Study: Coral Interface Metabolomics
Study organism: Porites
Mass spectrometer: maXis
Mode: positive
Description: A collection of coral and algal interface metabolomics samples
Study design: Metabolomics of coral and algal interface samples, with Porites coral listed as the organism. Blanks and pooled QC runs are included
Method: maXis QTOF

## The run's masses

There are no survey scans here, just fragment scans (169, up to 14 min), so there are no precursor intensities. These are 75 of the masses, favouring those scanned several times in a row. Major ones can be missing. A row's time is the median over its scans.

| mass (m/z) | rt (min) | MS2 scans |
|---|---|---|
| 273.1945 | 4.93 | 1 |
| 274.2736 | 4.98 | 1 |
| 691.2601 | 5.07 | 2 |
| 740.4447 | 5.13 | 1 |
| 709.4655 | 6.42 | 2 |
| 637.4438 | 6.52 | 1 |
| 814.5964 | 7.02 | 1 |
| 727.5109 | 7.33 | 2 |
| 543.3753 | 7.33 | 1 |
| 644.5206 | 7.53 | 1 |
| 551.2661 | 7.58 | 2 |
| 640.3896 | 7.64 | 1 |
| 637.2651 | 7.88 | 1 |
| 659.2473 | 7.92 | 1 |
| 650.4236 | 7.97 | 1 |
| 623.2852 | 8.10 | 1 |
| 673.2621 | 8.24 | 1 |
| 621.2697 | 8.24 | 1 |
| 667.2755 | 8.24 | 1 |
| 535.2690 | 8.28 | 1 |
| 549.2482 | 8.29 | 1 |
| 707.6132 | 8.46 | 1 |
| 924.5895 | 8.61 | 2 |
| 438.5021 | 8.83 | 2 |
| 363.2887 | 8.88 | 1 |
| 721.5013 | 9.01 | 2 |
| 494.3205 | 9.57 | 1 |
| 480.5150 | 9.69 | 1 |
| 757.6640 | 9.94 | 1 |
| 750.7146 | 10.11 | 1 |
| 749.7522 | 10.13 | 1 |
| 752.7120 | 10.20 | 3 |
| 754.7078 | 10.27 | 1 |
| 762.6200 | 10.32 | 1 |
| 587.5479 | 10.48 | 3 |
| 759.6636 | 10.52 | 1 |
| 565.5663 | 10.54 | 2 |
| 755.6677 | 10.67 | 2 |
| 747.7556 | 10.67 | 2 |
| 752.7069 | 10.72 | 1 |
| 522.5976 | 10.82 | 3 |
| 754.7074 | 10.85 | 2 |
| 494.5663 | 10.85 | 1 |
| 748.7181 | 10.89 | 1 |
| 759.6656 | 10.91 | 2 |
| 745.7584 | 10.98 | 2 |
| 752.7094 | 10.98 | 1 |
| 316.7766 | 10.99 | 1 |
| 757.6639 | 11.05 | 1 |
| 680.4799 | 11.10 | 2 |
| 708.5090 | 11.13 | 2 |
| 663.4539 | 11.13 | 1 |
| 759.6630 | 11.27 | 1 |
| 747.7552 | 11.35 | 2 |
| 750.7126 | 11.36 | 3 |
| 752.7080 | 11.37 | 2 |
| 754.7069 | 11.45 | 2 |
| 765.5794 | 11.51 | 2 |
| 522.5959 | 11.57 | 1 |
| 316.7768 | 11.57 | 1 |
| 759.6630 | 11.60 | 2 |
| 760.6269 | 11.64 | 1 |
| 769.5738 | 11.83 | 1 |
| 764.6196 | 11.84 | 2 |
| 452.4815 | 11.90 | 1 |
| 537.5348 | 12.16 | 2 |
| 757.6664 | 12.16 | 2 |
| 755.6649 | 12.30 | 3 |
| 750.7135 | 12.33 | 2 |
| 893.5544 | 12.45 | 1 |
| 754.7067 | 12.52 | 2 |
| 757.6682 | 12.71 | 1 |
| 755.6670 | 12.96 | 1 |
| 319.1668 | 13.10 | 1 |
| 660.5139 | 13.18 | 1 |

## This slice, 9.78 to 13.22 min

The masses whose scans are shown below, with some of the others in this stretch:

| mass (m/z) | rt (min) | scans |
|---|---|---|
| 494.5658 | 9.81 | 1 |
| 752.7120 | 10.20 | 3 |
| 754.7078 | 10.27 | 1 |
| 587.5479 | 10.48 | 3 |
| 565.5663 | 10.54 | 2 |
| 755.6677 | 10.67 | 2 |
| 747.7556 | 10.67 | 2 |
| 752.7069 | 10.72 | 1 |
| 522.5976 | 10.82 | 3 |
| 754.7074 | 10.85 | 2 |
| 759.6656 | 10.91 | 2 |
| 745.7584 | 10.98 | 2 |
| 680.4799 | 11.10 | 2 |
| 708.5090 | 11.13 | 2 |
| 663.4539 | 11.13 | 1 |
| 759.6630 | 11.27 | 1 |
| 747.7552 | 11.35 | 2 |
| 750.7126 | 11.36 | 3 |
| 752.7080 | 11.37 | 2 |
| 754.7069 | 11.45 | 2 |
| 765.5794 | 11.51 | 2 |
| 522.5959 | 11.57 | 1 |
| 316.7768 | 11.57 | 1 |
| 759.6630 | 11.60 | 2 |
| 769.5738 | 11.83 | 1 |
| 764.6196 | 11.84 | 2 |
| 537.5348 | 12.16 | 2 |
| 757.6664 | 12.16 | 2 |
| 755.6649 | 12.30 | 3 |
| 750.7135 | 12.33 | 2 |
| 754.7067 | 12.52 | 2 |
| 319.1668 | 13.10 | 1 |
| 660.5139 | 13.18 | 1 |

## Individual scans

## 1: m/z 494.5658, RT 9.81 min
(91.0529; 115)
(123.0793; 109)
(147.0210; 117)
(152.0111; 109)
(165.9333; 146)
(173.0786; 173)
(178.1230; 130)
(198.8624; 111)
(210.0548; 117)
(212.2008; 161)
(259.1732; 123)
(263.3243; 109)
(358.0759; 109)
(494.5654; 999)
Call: Tentative composition C34H72N+. A better scan would help confirm this. Some main peaks are unassigned, so the spectrum may be mixed.

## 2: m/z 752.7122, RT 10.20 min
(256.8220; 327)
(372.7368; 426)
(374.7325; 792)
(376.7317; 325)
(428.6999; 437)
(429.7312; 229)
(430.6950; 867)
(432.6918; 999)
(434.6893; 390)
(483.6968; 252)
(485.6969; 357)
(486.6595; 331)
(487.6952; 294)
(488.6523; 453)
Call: Tentative composition C47H94NO5+. Some main peaks are unassigned, so the spectrum may be mixed.

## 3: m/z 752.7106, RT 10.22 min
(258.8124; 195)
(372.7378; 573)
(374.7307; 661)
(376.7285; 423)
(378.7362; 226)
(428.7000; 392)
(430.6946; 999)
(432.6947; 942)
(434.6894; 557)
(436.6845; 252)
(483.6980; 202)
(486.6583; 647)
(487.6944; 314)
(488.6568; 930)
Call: Tentative composition C47H94NO5+. Some main peaks are unassigned, so the spectrum may be mixed.

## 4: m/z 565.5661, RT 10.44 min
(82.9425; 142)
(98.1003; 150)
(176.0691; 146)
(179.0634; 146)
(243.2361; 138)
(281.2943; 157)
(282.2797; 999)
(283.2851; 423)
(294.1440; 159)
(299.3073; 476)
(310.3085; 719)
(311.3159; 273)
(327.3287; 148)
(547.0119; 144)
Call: Tentative composition C36H73N2O2+.

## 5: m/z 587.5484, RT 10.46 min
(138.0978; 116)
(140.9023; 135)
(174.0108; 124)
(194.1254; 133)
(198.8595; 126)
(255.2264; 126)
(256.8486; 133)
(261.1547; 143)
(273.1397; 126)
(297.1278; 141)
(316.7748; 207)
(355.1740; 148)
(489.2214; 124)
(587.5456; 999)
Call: Tentative composition C36H72N2NaO2+. Another ion of the same compound would help confirm this. Some main peaks are unassigned, so the spectrum may be mixed.

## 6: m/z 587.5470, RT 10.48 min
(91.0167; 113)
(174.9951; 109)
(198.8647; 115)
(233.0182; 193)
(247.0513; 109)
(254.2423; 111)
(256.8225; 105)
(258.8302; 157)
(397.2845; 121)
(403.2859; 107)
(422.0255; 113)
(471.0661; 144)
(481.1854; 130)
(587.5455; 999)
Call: Ion formula C36H72N2NaO2+; adduct and structure open. Another ion of the same compound would help confirm this. Some main peaks are unassigned, so the spectrum may be mixed.

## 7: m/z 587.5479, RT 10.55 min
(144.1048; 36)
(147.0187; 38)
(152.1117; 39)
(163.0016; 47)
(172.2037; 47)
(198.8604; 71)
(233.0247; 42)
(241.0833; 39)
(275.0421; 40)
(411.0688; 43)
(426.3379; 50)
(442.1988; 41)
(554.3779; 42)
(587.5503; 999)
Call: Ion formula C36H72N2NaO2+; adduct and structure open. Another ion of the same compound would help confirm this.

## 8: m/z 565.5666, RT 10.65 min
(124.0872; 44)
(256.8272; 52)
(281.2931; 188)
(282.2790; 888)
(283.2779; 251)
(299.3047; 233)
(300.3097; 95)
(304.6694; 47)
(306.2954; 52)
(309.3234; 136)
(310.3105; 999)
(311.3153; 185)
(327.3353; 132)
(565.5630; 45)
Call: [M+H]+ of C36H72N2O2; a weak lead is N-[2-(hexadecanoylamino)ethyl]octadecanamide, CCCCCCCCCCCCCCCCCC(=O)NCCNC(=O)CCCCCCCCCCCCCCC or something close to it. A better scan would help confirm this. (p = 0.69).
Assigned peaks: 282.2790: C18H36NO+; 299.3047: C18H39N2O+; 310.3105: C20H40NO+; 327.3353: C20H43N2O+; 565.5630: C36H73N2O2+ (precursor)

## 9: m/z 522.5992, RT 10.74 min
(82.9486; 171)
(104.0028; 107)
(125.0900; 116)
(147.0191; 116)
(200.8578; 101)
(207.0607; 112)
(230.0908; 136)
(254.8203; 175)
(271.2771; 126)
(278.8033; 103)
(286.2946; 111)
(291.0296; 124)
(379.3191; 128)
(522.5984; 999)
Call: Tentative composition C36H76N+. A better scan would help confirm this. Some main peaks are unassigned, so the spectrum may be mixed.

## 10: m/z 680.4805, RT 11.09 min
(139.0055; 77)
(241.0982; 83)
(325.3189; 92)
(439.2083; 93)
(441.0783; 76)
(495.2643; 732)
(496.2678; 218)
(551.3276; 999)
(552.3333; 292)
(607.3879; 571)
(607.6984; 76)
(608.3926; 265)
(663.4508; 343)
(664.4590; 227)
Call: Likely Tris(2,4-di-tert-butylphenyl)phosphate, CC(C)(C)c1ccc(OP(=O)(Oc2ccc(C(C)(C)C)cc2C(C)(C)C)Oc2ccc(C(C)(C)C)cc2C(C)(C)C)c(C(C)(C)C)c1 (C42H63O4P, [M+NH4]+). (p = 0.75). Likely class: Organic phosphoric acids and derivatives. A better scan would help confirm this.
Assigned peaks: 241.0982: C12H18O3P+; 495.2643: C30H40O4P+; 551.3276: C34H48O4P+; 607.3879: C38H56O4P+ (loss of C4H11N); 663.4508: C42H64O4P+ (loss of NH3); 664.4590: C42H65O4P+•
Structure candidates for C42H63O4P [M+NH4]+, most likely first: Tris(2,4-di-tert-butylphenyl)phosphate, CC(C)(C)c1ccc(OP(=O)(Oc2ccc(C(C)(C)C)cc2C(C)(C)C)Oc2ccc(C(C)(C)C)cc2C(C)(C)C)c(C(C)(C)C)c1 75%; other 25%

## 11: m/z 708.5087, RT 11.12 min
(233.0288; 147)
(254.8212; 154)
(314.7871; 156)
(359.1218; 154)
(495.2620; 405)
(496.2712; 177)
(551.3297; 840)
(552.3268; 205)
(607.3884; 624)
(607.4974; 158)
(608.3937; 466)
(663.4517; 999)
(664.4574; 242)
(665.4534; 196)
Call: Mass differences fit C2H7N to 663.4517.

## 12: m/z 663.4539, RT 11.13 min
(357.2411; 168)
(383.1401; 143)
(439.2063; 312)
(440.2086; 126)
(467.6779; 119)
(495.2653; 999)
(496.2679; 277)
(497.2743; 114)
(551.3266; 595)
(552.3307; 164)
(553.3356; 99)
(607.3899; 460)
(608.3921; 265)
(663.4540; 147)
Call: Comes out with scan 10, and together they fit one molecule, C42H63O4P, as [M+NH4]+ there and [M+H]+ here. [M+H]+ of C42H63O4P; best candidate, uncertain: Tris(2,4-di-tert-butylphenyl)phosphate, CC(C)(C)c1ccc(OP(=O)(Oc2ccc(C(C)(C)C)cc2C(C)(C)C)Oc2ccc(C(C)(C)C)cc2C(C)(C)C)c(C(C)(C)C)c1. (p = 0.52). Likely class: Organic phosphoric acids and derivatives.
Assigned peaks: 383.1401: C22H24O4P+; 495.2653: C30H40O4P+; 551.3266: C34H48O4P+; 607.3899: C38H56O4P+ (loss of C4H8); 663.4540: C42H64O4P+ (precursor)
Structure candidates for C42H63O4P [M+H]+, most likely first: Tris(2,4-di-tert-butylphenyl)phosphate, CC(C)(C)c1ccc(OP(=O)(Oc2ccc(C(C)(C)C)cc2C(C)(C)C)Oc2ccc(C(C)(C)C)cc2C(C)(C)C)c(C(C)(C)C)c1 52%; tris(2,6-ditert-butylphenyl) phosphate, CC(C)(C)c1cccc(C(C)(C)C)c1OP(=O)(Oc1c(C(C)(C)C)cccc1C(C)(C)C)Oc1c(C(C)(C)C)cccc1C(C)(C)C 6%; tris(2,5-ditert-butylphenyl) phosphate, CC(C)(C)c1ccc(C(C)(C)C)c(OP(=O)(Oc2cc(C(C)(C)C)ccc2C(C)(C)C)Oc2cc(C(C)(C)C)ccc2C(C)(C)C)c1 4%; other 38%

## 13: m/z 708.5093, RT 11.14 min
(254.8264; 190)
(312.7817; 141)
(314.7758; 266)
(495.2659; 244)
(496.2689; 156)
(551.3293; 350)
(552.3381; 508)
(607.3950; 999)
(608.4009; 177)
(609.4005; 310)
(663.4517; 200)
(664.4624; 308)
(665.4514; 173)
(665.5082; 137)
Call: Mass differences fit C2H7N to 663.4517.

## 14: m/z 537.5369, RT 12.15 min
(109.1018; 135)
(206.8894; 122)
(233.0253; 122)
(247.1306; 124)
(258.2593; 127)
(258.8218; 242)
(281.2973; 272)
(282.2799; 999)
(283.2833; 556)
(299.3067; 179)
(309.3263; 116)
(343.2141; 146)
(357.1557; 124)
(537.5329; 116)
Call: Tentative composition C34H69N2O2+. A better scan would help confirm this. Some main peaks are unassigned, so the spectrum may be mixed.

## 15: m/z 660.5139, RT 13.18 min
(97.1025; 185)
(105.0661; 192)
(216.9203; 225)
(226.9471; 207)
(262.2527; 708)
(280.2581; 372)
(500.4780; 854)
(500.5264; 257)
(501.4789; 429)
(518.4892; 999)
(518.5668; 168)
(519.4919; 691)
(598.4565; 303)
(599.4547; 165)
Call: Small ions: 105.0661 C3H9N2O2+.

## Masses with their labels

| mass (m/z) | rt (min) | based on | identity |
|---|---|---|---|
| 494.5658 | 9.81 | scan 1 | tentatively C34H72N+ (the spectrum may be mixed) |
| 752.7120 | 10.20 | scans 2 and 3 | tentatively C47H94NO5+ (the spectrum may be mixed) |
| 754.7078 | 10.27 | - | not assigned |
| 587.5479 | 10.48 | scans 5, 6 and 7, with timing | probably [M+Na]+ of the molecule that gives 565.5663 (tentatively N-[2-(hexadecanoylamino)ethyl]octadecanamide or an isomer), usually a lab contaminant |
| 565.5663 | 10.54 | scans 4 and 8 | tentatively N-[2-(hexadecanoylamino)ethyl]octadecanamide or an isomer, C36H72N2O2 [M+H]+, usually a lab contaminant |
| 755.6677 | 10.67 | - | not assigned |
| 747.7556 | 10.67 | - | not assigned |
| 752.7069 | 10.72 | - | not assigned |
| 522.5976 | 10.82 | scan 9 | tentatively C36H76N+ (the spectrum may be mixed) |
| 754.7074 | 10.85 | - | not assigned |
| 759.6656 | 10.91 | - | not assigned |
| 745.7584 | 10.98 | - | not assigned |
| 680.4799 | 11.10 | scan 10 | likely Tris(2,4-di-tert-butylphenyl)phosphate, C42H63O4P [M+NH4]+, usually a lab contaminant |
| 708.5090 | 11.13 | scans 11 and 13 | not assigned |
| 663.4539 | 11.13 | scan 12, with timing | probably [M+H]+ of the molecule that gives 680.4799 (likely Tris(2,4-di-tert-butylphenyl)phosphate), usually a lab contaminant |
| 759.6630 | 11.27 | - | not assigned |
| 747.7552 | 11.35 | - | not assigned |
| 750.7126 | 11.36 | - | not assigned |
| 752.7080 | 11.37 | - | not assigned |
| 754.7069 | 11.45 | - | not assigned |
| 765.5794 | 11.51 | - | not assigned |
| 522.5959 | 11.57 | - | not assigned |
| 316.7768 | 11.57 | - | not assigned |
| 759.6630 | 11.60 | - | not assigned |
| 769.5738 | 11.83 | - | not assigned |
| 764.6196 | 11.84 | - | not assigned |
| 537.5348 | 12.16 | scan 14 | tentatively C34H69N2O2+ (the spectrum may be mixed) |
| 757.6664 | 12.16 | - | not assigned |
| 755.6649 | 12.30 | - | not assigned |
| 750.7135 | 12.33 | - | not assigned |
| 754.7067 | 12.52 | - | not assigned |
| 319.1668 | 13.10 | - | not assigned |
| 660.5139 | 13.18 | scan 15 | not assigned |

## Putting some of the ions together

- At 10.54 min, 2 masses probably come from one molecule, tentatively N-[2-(hexadecanoylamino)ethyl]octadecanamide or an isomer (C36H72N2O2), usually a lab contaminant: 565.5663 [M+H]+ and 587.5479 [M+Na]+.
- At 11.10 min, 2 masses probably come from one molecule, likely Tris(2,4-di-tert-butylphenyl)phosphate (C42H63O4P), usually a lab contaminant: 680.4799 [M+NH4]+ and 663.4539 [M+H]+.